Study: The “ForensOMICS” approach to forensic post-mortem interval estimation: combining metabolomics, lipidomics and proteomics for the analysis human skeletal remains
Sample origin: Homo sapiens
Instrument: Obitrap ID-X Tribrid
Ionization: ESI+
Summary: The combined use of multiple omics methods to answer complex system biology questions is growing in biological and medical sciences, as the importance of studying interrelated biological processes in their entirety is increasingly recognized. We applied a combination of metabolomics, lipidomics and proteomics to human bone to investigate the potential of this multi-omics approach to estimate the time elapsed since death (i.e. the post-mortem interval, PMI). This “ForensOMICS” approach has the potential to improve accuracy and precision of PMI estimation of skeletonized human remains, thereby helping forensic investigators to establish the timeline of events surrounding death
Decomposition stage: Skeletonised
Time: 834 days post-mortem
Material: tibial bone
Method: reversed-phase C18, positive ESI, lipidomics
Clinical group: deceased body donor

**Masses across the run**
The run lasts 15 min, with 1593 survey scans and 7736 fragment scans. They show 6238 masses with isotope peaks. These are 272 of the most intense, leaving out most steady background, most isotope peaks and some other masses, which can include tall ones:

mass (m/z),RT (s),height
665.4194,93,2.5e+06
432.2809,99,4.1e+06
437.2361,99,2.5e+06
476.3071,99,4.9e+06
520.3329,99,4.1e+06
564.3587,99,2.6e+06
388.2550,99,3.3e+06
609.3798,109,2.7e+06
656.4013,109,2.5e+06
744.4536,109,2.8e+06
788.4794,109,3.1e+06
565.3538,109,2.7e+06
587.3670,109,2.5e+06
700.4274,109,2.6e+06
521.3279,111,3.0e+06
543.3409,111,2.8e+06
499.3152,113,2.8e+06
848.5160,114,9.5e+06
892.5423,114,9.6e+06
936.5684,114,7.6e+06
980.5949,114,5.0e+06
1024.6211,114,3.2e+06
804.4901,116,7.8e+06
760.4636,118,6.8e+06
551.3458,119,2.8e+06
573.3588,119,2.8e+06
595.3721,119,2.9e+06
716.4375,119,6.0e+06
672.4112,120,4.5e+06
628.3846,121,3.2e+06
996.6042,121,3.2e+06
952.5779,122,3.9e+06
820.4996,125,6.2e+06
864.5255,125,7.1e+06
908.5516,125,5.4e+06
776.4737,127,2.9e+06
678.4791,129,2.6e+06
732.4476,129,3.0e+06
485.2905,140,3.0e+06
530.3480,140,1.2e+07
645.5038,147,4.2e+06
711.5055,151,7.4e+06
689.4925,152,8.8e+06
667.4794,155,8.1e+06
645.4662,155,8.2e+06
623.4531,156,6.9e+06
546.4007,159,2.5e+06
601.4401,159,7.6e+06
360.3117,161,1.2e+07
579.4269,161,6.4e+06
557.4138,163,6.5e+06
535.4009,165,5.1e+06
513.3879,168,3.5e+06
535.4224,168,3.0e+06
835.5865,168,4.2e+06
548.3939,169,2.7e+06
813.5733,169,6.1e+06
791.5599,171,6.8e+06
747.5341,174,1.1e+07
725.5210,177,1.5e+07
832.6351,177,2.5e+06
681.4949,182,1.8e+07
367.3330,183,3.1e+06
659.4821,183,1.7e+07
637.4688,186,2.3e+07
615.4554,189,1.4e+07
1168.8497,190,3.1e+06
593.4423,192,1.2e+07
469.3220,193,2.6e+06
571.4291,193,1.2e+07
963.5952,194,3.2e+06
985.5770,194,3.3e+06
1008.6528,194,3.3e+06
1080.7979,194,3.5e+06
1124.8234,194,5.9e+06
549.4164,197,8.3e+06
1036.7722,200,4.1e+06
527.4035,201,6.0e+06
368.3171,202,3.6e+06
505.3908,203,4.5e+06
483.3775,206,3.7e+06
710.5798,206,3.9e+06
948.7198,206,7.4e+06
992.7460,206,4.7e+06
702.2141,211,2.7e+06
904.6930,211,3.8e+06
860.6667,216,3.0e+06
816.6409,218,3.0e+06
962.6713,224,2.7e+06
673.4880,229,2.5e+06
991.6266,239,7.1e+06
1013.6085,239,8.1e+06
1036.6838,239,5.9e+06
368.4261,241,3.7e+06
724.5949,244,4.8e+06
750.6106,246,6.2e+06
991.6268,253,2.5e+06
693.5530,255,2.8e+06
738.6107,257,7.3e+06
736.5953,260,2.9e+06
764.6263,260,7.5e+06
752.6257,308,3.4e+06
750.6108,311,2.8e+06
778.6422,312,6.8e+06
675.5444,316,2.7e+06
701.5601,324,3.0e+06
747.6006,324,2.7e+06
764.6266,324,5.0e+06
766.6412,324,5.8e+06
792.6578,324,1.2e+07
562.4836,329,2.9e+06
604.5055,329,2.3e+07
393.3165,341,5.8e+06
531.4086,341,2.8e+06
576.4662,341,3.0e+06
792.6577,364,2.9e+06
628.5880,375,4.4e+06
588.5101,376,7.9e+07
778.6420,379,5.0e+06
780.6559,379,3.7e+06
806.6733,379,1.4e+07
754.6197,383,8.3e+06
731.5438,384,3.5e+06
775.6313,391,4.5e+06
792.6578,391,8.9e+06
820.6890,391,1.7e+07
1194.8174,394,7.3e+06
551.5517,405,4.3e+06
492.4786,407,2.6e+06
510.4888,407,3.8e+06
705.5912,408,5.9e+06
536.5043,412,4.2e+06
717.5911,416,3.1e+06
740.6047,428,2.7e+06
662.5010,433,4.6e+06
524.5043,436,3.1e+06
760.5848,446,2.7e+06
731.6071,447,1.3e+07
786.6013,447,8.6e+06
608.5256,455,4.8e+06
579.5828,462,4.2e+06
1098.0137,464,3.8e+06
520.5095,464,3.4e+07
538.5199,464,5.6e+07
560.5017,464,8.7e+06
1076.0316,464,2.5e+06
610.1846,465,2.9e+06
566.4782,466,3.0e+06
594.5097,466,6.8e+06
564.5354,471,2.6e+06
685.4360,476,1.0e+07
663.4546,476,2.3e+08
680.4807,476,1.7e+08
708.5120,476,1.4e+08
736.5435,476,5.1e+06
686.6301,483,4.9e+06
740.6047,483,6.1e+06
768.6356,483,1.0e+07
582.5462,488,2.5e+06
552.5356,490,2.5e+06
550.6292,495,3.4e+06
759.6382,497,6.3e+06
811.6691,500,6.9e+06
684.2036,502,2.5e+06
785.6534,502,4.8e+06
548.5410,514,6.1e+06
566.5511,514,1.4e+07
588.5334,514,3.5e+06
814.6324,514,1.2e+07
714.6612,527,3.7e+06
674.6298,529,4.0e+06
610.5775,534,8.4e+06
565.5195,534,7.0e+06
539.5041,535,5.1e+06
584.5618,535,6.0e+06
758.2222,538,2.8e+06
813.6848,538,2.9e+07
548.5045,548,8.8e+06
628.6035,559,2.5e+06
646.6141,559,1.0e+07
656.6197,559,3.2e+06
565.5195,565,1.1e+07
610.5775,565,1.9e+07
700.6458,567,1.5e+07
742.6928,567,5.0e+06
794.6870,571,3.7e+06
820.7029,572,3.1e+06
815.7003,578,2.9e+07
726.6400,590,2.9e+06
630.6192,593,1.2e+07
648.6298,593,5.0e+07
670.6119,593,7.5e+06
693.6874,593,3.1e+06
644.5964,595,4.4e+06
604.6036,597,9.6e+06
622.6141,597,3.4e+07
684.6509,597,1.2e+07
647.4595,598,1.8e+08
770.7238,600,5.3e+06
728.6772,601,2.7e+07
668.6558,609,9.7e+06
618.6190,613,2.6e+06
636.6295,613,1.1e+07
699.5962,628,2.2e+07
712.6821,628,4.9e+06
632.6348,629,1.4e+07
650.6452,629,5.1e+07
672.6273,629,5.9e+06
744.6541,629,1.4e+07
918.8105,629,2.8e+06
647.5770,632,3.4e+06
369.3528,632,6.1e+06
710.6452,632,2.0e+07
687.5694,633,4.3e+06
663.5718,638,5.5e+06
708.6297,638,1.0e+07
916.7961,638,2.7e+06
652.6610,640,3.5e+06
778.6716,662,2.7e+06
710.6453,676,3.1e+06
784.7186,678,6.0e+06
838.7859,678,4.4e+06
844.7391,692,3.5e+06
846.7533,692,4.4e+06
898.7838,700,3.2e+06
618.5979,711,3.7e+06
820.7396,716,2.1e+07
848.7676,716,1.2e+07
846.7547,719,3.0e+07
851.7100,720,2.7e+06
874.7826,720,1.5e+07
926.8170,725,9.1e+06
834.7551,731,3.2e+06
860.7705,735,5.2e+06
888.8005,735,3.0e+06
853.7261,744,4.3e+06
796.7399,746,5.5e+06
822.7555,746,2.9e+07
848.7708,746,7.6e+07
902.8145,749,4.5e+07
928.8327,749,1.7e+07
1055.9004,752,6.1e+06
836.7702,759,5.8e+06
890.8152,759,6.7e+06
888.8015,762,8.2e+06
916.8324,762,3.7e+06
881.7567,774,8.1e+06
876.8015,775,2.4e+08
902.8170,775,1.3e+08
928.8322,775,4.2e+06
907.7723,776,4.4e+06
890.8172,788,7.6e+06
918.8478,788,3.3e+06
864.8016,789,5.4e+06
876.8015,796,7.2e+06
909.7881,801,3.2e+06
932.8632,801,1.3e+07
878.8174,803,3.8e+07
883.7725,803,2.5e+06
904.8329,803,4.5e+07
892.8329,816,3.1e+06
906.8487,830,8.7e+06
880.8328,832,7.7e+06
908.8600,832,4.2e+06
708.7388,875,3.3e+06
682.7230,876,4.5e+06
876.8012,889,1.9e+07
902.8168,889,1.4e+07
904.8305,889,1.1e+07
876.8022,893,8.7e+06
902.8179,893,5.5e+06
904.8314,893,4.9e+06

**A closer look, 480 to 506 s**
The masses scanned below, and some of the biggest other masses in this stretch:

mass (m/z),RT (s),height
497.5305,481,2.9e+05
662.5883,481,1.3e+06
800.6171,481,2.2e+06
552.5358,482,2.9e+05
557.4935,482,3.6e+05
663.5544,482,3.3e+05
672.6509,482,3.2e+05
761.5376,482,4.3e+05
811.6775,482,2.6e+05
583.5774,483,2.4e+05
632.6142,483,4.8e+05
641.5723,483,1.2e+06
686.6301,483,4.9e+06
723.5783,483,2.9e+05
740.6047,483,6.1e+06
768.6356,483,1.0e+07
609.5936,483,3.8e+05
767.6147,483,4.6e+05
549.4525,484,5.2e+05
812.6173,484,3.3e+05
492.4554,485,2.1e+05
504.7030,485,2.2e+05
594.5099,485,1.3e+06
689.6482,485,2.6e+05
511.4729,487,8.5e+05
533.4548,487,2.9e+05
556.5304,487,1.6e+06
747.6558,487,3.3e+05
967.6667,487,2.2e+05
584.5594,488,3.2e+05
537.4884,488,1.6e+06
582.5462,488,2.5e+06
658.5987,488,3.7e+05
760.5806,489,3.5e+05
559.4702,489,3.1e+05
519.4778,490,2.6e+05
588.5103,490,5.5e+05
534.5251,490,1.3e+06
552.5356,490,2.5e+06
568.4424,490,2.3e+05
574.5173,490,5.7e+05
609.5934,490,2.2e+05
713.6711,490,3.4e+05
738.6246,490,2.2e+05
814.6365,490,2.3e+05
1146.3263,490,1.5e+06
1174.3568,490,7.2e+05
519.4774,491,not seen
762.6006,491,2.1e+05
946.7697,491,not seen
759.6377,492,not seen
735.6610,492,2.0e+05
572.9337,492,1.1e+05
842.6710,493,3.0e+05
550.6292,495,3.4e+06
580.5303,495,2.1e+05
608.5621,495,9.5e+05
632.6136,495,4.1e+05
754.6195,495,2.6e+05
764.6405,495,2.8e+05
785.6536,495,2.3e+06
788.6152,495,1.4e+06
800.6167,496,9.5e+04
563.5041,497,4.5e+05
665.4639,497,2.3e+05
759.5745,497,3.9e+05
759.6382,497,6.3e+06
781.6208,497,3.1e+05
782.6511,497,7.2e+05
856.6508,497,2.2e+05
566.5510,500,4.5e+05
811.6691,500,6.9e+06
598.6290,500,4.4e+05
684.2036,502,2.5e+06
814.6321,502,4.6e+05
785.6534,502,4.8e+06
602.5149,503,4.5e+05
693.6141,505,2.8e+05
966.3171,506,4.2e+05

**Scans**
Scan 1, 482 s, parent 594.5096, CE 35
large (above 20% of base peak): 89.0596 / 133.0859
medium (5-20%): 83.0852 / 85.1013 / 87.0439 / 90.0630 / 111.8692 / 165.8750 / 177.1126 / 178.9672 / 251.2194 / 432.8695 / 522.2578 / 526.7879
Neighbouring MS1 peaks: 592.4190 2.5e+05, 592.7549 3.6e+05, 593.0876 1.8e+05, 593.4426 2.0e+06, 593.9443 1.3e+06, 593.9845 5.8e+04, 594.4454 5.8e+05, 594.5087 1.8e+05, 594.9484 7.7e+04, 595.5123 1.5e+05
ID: Small ions: 89.0596 C4H9O2+, 87.0439 C4H7O2+, 85.1013 C6H13+, 83.0852 C6H11+. Possible markers: 89.0596 (polyethylene glycol unit). No formula scored well. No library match. The spectrum may be mixed.

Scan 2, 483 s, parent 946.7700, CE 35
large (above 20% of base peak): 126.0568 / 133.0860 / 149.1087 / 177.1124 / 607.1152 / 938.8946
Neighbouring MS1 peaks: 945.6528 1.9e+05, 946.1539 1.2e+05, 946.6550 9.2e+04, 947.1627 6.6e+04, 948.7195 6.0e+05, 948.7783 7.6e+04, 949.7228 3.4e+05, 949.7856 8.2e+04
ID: Tentative composition C57H104NO9+. A better scan would help confirm this. Much of the strong signal is not assigned to this ion.

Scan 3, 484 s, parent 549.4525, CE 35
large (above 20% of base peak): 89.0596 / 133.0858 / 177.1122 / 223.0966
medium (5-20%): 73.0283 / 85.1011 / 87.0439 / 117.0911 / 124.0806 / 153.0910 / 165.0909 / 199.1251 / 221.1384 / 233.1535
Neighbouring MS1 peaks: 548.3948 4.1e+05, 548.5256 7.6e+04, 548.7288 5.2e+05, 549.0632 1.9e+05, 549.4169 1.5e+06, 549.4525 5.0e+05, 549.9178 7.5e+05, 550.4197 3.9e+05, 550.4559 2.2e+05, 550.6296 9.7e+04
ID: Small ions: 153.0910 C9H13O2+, 117.0911 C6H13O2+, 89.0596 C4H9O2+, 87.0439 C4H7O2+, 85.1011 C6H13+, 73.0283 C3H5O2+. Possible markers: 89.0596 (polyethylene glycol unit). No formula scored well. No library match. The spectrum may be mixed.

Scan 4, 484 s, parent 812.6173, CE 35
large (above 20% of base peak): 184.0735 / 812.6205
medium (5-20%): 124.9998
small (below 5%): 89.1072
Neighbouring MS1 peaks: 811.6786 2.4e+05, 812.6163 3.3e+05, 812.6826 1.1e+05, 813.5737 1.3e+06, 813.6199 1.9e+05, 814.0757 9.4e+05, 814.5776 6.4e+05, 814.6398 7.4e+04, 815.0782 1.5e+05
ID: Lipid: PC 38:3 (C46H86NO8P, [M+H]+). Only the total of carbons and double bonds is known.
Peaks: 124.9998 = C2H6O4P+; 184.0735 = C5H15NO4P+; 812.6205 = C46H87NO8P+ precursor

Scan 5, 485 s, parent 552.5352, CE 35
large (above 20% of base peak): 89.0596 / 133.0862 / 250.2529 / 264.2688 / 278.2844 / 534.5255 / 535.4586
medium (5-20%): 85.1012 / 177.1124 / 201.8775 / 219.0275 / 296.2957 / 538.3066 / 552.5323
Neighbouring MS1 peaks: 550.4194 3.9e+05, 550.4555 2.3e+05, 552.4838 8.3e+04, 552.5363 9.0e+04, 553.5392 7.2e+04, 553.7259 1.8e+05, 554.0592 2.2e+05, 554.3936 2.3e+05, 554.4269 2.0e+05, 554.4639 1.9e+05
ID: ceramide; Cer 35:1;O2; C35H69NO3; [M+H]+. Sum composition; the individual chains are not resolved.
Peaks: 85.1012 = C6H13+; 250.2529 = C17H32N+; 264.2688 = C18H34N+; 278.2844 = C19H36N+; 296.2957 = C19H38NO+; 534.5255 = C35H68NO2+ loss of H2O; 552.5323 = C35H70NO3+ precursor

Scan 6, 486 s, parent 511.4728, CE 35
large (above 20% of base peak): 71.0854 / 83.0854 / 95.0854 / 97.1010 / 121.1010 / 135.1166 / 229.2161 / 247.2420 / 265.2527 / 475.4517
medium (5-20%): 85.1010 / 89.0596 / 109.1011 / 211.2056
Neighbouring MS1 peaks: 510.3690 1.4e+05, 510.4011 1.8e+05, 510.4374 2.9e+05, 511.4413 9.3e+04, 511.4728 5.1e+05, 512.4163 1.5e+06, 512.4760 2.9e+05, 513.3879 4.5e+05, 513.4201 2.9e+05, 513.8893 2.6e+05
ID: The ion is C32H63O4+. Class: Fatty Acyls.
Peaks: 71.0854 = C5H11+; 83.0854 = C6H11+; 85.1010 = C6H13+; 95.0854 = C7H11+; 97.1010 = C7H13+; 109.1011 = C8H13+; 121.1010 = C9H13+; 135.1166 = C10H15+; 211.2056 = C14H27O+; 229.2161 = C14H29O2+; 247.2420 = C18H31+; 265.2527 = C18H33O+; 475.4517 = C32H59O2+ loss of 2 H2O

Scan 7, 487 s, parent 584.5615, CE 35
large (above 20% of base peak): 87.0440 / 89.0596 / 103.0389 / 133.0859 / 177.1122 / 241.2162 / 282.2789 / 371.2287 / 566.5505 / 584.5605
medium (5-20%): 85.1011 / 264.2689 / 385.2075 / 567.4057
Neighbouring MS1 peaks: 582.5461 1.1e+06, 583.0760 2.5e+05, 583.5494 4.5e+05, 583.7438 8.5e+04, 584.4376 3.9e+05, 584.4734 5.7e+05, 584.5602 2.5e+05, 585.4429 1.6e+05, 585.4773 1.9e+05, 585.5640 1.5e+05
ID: Tentatively the lipid Cer 36:0;O3 (C36H73NO4, [M+H]+). A better scan would help confirm this. The spectrum may be mixed.
Peaks: 85.1011 = C6H13+; 87.0440 = C4H7O2+; 103.0389 = C4H7O3+; 241.2162 = C15H29O2+; 264.2689 = C18H34N+; 282.2789 = C18H36NO+; 566.5505 = C36H72NO3+ loss of H2O; 584.5605 = C36H74NO4+ precursor

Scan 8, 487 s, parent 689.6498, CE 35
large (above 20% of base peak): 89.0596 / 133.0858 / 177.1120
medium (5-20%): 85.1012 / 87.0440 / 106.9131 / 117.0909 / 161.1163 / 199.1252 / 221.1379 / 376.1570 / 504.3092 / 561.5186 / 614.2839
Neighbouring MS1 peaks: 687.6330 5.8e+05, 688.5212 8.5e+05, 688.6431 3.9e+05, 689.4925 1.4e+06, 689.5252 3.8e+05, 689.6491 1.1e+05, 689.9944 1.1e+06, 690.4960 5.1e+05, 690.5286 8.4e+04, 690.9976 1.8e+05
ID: Small ions: 117.0909 C6H13O2+, 89.0596 C4H9O2+, 87.0440 C4H7O2+, 85.1012 C6H13+. Possible markers: 89.0596 (polyethylene glycol unit). No formula scored well. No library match. The spectrum may be mixed.

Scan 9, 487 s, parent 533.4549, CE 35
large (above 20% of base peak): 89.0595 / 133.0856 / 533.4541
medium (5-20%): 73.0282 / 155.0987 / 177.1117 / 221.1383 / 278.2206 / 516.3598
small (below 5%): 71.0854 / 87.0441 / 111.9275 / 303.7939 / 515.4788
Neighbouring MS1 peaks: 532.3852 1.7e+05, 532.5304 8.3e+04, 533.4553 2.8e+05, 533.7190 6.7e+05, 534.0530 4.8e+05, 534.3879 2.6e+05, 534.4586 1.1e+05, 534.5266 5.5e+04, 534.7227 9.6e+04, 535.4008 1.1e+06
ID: Tentative composition C32H62NaO4+. This ion alone may not settle the call. The spectrum may be mixed.
Peaks: 71.0854 = C5H11+; 73.0282 = C3H5O2+; 87.0441 = C4H7O2+; 533.4541 = C32H62NaO4+ precursor

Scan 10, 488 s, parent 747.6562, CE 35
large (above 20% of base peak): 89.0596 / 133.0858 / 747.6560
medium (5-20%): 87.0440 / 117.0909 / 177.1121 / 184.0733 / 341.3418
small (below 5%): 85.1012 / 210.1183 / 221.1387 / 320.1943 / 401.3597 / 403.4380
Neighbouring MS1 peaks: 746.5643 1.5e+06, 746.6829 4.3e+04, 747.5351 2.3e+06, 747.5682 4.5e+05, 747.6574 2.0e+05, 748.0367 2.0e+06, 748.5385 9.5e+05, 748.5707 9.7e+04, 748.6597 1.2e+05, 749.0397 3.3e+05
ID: Small ions: 117.0909 C6H13O2+, 89.0596 C4H9O2+, 87.0440 C4H7O2+, 85.1012 C6H13+. Possible markers: 89.0596 (polyethylene glycol unit). No formula scored well. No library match. The spectrum may be mixed.

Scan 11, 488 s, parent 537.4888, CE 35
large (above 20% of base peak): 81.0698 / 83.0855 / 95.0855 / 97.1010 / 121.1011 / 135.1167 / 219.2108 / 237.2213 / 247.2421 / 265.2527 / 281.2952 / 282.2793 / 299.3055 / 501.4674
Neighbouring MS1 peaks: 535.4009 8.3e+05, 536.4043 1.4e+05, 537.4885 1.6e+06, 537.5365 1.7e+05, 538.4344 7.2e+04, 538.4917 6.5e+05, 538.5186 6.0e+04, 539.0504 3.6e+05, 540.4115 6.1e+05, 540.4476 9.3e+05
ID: The ion is C34H65O4+. Class: Fatty Acyls.
Peaks: 81.0698 = C6H9+; 83.0855 = C6H11+; 95.0855 = C7H11+; 97.1010 = C7H13+; 121.1011 = C9H13+; 135.1167 = C10H15+; 219.2108 = C16H27+; 237.2213 = C16H29O+; 247.2421 = C18H31+; 265.2527 = C18H33O+; 501.4674 = C34H61O2+ loss of 2 H2O

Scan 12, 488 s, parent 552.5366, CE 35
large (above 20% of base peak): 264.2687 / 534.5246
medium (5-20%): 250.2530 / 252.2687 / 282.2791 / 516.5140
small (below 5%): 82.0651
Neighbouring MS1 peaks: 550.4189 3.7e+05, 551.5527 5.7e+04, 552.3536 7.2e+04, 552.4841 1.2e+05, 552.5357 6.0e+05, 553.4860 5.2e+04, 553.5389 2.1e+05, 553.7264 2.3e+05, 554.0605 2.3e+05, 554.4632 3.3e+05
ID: Level 3: Cer 18:1;O2/17:0 | C35H69NO3 | [M+H]+.
Peaks: 82.0651 = C5H8N+; 250.2530 = C17H32N+; 252.2687 = C17H34N+; 264.2687 = C18H34N+; 282.2791 = C18H36NO+; 516.5140 = C35H66NO+ loss of 2 H2O; 534.5246 = C35H68NO2+ loss of H2O

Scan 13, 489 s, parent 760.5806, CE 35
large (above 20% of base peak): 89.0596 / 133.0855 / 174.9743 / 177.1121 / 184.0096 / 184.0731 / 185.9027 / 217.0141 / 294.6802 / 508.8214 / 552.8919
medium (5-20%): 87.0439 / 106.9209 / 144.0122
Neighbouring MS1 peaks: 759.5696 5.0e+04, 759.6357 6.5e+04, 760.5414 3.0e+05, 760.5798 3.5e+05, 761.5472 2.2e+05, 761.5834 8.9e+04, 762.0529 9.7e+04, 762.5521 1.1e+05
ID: Small ions: 89.0596 C4H9O2+, 87.0439 C4H7O2+. Possible markers: 89.0596 (polyethylene glycol unit). No formula scored well. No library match.

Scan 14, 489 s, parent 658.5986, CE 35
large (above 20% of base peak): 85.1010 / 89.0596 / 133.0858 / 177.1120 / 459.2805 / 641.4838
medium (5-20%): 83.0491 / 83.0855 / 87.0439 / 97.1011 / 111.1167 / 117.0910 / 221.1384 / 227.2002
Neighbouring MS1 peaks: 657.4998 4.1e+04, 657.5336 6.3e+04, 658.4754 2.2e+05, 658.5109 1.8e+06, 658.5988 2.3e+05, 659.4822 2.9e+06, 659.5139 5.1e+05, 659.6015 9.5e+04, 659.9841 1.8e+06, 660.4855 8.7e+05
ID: Tentative composition C39H80NO6+. This ion alone may not settle the call. The spectrum may be mixed.
Peaks: 83.0491 = C5H7O+; 83.0855 = C6H11+; 85.1010 = C6H13+; 87.0439 = C4H7O2+; 97.1011 = C7H13+; 111.1167 = C8H15+; 117.0910 = C6H13O2+; 227.2002 = C14H27O2+

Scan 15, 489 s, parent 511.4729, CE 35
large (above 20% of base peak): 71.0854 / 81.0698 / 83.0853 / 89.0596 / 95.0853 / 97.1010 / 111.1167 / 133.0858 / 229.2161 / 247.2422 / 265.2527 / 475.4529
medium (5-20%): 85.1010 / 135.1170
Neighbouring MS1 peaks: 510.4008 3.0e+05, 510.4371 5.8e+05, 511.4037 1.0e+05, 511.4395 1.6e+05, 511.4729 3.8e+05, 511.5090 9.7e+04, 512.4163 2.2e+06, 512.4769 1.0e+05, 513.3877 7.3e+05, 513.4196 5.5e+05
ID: The ion is C32H63O4+. Class: Fatty Acyls.
Peaks: 71.0854 = C5H11+; 81.0698 = C6H9+; 83.0853 = C6H11+; 85.1010 = C6H13+; 95.0853 = C7H11+; 97.1010 = C7H13+; 111.1167 = C8H15+; 135.1170 = C10H15+; 229.2161 = C14H29O2+; 247.2422 = C18H31+; 265.2527 = C18H33O+

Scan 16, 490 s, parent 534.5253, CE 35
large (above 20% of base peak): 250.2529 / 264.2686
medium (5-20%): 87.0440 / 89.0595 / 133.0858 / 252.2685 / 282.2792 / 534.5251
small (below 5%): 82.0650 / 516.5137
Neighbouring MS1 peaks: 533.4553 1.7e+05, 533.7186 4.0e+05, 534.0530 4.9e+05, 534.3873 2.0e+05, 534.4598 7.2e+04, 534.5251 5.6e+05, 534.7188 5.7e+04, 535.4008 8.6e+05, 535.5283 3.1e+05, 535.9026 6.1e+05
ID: Elutes with scan 5, and together they fit one molecule, C35H69NO3, as [M+H]+ there and [M+H-H2O]+ here. The ion is then C35H68NO2+.
Peaks: 82.0650 = C5H8N+; 87.0440 = C4H7O2+; 250.2529 = C17H32N+; 252.2685 = C17H34N+; 264.2686 = C18H34N+; 282.2792 = C18H36NO+; 516.5137 = C35H66NO+ loss of H2O; 534.5251 = C35H68NO2+ precursor

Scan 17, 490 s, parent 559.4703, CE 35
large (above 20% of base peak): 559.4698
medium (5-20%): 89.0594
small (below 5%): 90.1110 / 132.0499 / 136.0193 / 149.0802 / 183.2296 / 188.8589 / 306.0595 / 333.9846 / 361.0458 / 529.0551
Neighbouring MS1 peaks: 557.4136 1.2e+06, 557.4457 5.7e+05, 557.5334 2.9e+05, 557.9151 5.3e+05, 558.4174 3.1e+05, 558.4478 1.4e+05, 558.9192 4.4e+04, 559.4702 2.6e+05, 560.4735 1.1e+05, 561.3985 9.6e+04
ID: The ion is C34H64NaO4+. This ion alone may not settle the call.

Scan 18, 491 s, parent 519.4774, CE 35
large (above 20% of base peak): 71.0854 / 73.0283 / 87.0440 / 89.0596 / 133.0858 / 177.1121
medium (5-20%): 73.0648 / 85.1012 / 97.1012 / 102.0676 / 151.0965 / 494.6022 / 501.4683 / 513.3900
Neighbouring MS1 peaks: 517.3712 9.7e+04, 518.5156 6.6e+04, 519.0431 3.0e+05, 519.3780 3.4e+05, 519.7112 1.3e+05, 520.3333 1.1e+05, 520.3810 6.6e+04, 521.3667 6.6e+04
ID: Tentative composition C34H63O3+. This ion alone may not settle the call.
Peaks: 71.0854 = C5H11+; 73.0283 = C3H5O2+; 73.0648 = C4H9O+; 85.1012 = C6H13+; 87.0440 = C4H7O2+; 97.1012 = C7H13+

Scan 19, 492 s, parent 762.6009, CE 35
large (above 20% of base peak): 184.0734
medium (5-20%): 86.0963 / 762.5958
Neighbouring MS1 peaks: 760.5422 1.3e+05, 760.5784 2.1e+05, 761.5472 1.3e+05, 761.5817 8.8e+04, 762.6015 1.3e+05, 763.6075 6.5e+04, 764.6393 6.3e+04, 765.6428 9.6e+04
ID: phosphatidylcholine; PC 34:0; C42H84NO8P; [M+H]+. Only the total of carbons and double bonds is known.
Peaks: 86.0963 = C5H12N+; 184.0734 = C5H15NO4P+; 762.5958 = C42H85NO8P+ precursor

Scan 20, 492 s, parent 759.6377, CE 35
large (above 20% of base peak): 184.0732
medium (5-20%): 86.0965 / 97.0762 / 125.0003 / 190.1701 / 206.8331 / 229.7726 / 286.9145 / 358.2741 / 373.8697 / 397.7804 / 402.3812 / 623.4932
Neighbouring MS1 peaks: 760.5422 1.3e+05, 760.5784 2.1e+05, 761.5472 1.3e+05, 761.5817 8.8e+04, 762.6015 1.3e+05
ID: Fragments are those of a sphingomyelin. Mass fits SM 38:1;O2, C43H87N2O6P, as [M+H]+. Sum composition; the individual chains are not resolved.
Peaks: 86.0965 = C5H12N+; 97.0762 = C5H9N2+; 125.0003 = C2H6O4P+; 184.0732 = C5H15NO4P+; 358.2741 = C23H36NO2+

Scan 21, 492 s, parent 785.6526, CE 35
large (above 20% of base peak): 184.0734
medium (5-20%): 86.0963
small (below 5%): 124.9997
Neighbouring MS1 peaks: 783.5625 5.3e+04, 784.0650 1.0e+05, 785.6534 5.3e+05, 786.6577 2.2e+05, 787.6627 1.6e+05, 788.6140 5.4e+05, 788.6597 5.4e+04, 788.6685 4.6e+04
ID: Likely formula C45H89N2O6P ([M+H]+, ion C45H90N2O6P+).
Peaks: 86.0963 = C5H12N+; 124.9997 = C2H6O4P+; 184.0734 = C5H15NO4P+

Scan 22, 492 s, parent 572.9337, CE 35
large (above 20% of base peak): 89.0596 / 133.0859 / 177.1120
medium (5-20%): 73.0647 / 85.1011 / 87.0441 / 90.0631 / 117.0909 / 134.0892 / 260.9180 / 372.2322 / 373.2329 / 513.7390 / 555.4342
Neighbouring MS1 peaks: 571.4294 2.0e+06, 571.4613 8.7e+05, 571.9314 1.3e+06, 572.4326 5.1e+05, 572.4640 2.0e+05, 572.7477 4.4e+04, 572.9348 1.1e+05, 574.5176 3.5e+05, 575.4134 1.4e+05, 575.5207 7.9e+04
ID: Small ions: 117.0909 C6H13O2+, 89.0596 C4H9O2+, 87.0441 C4H7O2+, 85.1011 C6H13+, 73.0647 C4H9O+. Possible markers: 89.0596 (polyethylene glycol unit). No formula scored well. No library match. The spectrum may be mixed.

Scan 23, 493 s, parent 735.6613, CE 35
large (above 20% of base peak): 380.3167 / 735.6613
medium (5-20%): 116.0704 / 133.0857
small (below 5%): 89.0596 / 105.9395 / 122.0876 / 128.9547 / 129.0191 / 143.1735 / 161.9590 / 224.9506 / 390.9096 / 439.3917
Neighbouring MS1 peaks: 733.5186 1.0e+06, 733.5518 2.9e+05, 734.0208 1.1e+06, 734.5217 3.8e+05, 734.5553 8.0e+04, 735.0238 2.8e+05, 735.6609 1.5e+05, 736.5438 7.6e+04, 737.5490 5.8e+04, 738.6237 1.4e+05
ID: Small ions: 116.0704 C5H10NO2+, 89.0596 C4H9O2+. No formula scored well. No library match. The spectrum may be mixed.

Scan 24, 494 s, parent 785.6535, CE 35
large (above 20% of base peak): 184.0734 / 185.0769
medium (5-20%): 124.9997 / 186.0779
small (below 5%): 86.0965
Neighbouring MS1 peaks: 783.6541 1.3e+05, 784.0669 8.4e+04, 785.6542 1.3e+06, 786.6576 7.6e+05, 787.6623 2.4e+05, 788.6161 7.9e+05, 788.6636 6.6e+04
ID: SM 40:2;O2, C45H89N2O6P, [M+H]+; sphingomyelin by its class-specific fragments.
Peaks: 86.0965 = C5H12N+; 124.9997 = C2H6O4P+; 184.0734 = C5H15NO4P+

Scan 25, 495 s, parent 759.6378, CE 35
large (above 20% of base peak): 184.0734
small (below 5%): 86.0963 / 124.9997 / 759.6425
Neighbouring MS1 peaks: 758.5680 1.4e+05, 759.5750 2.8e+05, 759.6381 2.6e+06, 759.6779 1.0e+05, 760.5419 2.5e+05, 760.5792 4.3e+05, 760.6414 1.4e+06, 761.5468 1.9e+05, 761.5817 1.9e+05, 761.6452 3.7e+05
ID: Lipid: SM 38:1;O2 (C43H87N2O6P, [M+H]+).
Peaks: 86.0963 = C5H12N+; 124.9997 = C2H6O4P+; 184.0734 = C5H15NO4P+; 759.6425 = C43H88N2O6P+ precursor

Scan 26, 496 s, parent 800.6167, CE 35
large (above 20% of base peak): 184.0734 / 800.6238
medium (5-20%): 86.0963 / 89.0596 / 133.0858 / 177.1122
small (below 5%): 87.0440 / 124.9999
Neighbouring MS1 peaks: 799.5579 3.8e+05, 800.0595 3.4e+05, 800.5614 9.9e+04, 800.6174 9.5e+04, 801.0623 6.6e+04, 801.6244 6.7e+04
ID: Likely formula C45H86NO8P ([M+H]+, ion C45H87NO8P+). Class: Glycerophospholipids.
Peaks: 86.0963 = C5H12N+; 87.0440 = C4H7O2+; 124.9999 = C2H6O4P+; 184.0734 = C5H15NO4P+; 800.6238 = C45H87NO8P+ precursor

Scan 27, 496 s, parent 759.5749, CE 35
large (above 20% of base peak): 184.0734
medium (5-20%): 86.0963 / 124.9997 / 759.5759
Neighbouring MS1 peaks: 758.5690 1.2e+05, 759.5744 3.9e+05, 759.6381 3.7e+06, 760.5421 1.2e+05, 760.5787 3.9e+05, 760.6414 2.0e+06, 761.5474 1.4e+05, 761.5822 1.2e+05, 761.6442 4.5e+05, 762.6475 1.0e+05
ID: Tentative composition C42H81NO8P+. The spectrum may be mixed.

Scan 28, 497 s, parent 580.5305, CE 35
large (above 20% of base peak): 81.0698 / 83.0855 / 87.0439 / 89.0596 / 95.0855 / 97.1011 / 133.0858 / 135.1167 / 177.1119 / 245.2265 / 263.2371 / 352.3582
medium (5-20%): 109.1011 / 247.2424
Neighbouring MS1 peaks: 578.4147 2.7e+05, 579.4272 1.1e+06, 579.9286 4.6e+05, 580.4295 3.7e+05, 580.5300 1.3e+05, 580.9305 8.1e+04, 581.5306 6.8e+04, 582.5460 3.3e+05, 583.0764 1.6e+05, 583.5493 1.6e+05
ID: Tentative composition C36H70NO4+. A better scan would help confirm this. The spectrum may be mixed.
Peaks: 81.0698 = C6H9+; 83.0855 = C6H11+; 87.0439 = C4H7O2+; 95.0855 = C7H11+; 97.1011 = C7H13+; 109.1011 = C8H13+; 135.1167 = C10H15+; 245.2265 = C18H29+; 247.2424 = C18H31+; 263.2371 = C18H31O+; 352.3582 = C23H46NO+

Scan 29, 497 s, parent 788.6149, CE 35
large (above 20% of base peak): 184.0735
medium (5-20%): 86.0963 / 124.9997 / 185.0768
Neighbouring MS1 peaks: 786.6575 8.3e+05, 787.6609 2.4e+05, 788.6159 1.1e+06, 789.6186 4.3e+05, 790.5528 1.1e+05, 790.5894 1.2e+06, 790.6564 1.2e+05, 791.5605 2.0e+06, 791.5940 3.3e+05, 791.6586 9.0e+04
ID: PC 36:1, C44H86NO8P, [M+H]+; phosphatidylcholine by its class-specific fragments. Only the total of carbons and double bonds is known.
Peaks: 86.0963 = C5H12N+; 124.9997 = C2H6O4P+; 184.0735 = C5H15NO4P+

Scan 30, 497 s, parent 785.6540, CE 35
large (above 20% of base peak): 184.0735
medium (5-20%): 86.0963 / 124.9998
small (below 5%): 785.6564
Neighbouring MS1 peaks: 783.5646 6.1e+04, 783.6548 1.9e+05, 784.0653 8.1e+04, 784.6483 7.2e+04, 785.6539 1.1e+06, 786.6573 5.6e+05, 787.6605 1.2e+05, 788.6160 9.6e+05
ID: Lipid SM 40:2;O2 (C45H89N2O6P, [M+H]+); chains and positions are not fixed.
Peaks: 86.0963 = C5H12N+; 124.9998 = C2H6O4P+; 184.0735 = C5H15NO4P+; 785.6564 = C45H90N2O6P+ precursor

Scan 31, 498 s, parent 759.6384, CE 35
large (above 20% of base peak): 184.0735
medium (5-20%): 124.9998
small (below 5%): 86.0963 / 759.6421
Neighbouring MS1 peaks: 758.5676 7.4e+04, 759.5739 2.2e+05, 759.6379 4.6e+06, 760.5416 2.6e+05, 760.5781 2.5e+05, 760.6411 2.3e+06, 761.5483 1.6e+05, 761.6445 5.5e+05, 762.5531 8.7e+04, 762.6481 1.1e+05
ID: Likely formula C43H87N2O6P ([M+H]+, ion C43H88N2O6P+). Class: Sphingolipids.
Peaks: 86.0963 = C5H12N+; 124.9998 = C2H6O4P+; 184.0735 = C5H15NO4P+; 759.6421 = C43H88N2O6P+ precursor

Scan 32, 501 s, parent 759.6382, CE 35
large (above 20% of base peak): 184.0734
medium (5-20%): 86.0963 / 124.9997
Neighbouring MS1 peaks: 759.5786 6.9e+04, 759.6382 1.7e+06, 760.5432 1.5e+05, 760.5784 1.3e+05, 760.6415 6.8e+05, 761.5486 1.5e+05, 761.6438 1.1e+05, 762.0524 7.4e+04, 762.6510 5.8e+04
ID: Likely formula C43H87N2O6P ([M+H]+, ion C43H88N2O6P+).
Peaks: 86.0963 = C5H12N+; 124.9997 = C2H6O4P+; 184.0734 = C5H15NO4P+

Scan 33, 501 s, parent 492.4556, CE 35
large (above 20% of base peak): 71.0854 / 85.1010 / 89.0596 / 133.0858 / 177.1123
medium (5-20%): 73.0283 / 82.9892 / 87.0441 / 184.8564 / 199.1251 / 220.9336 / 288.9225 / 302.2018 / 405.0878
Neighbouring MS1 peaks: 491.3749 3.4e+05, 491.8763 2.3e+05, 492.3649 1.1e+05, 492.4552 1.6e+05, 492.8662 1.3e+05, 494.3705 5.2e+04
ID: Small ions: 89.0596 C4H9O2+, 87.0441 C4H7O2+, 85.1010 C6H13+, 73.0283 C3H5O2+, 71.0854 C5H11+. Possible markers: 89.0596 (polyethylene glycol unit). No formula scored well. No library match. The spectrum may be mixed.

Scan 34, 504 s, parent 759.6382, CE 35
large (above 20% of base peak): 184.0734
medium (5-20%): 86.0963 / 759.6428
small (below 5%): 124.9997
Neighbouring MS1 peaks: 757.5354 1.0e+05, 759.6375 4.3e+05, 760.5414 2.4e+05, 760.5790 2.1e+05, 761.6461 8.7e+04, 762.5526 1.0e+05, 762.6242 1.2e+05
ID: Fragments are those of a sphingomyelin. Mass fits SM 38:1;O2, C43H87N2O6P, as [M+H]+. Only the total of carbons and double bonds is known.
Peaks: 86.0963 = C5H12N+; 124.9997 = C2H6O4P+; 184.0734 = C5H15NO4P+; 759.6428 = C43H88N2O6P+ precursor

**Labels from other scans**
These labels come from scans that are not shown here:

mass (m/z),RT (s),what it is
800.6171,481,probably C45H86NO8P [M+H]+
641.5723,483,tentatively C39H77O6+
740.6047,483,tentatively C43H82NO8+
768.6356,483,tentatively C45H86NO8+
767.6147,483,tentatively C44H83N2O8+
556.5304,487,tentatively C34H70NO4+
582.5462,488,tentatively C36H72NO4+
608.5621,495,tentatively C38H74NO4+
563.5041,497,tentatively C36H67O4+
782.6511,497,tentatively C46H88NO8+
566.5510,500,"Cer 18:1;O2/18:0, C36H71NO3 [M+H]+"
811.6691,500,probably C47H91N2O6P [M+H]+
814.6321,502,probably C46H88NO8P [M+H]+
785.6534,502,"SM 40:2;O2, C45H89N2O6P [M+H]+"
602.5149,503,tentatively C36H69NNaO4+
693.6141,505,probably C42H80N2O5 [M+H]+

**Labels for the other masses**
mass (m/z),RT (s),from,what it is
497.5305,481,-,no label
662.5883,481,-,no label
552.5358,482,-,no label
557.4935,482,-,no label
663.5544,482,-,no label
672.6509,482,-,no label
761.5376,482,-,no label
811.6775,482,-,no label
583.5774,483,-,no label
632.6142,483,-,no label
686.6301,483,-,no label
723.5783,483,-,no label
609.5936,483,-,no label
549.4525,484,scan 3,no label
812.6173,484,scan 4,"PC 38:3, C46H86NO8P [M+H]+"
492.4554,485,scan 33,no label
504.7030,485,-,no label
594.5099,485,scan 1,no label
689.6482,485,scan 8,no label
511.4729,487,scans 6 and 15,C32H63O4+
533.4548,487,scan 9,tentatively C32H62NaO4+ (the spectrum may be mixed)
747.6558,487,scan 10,no label
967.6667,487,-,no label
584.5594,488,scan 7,"tentatively Cer 36:0;O3, C36H73NO4 [M+H]+ (the spectrum may be mixed)"
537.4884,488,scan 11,C34H65O4+
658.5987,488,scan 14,tentatively C39H80NO6+ (the spectrum may be mixed)
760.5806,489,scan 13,no label
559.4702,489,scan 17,probably C34H64NaO4+
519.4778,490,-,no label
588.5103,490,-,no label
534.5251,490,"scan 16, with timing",probably [M+H-H2O]+ of the molecule that gives 552.5356 (Cer 35:1;O2)
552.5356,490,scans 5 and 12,"Cer 35:1;O2, C35H69NO3 [M+H]+"
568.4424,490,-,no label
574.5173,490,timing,probably [M+Na]+ of the molecule that gives 552.5356 (Cer 35:1;O2)
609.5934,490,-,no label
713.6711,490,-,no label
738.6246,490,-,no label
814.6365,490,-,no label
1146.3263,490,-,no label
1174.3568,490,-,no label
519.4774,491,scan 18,"tentatively C34H63O3+ (not in the survey scan, so doubtful)"
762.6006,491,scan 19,"PC 34:0, C42H84NO8P [M+H]+"
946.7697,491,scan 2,"tentatively C57H104NO9+ (the spectrum may be mixed) (not in the survey scan, so doubtful)"
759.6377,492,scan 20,"SM 38:1;O2, C43H87N2O6P [M+H]+ (not in the survey scan, so doubtful)"
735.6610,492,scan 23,no label
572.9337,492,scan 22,no label
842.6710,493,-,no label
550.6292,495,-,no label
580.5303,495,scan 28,tentatively C36H70NO4+ (the spectrum may be mixed)
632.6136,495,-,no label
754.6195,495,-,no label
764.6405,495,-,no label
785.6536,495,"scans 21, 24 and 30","SM 40:2;O2, C45H89N2O6P [M+H]+"
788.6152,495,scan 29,"PC 36:1, C44H86NO8P [M+H]+"
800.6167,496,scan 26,probably C45H86NO8P [M+H]+
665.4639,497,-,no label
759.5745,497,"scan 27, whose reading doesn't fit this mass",no label
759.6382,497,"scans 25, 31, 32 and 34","SM 38:1;O2, C43H87N2O6P [M+H]+"
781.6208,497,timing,probably [M+Na]+ of the molecule that gives 759.6382 (SM 38:1;O2)
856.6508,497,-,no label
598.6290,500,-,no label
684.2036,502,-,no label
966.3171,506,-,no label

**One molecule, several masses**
- At 490 s, 3 masses probably come from one molecule, Cer 35:1;O2 (C35H69NO3): 552.5356 [M+H]+, 574.5173 [M+Na]+ and 534.5251 [M+H-H2O]+.
- At 497 s, 2 masses probably come from one molecule, SM 38:1;O2 (C43H87N2O6P): 759.6382 [M+H]+ and 781.6208 [M+Na]+.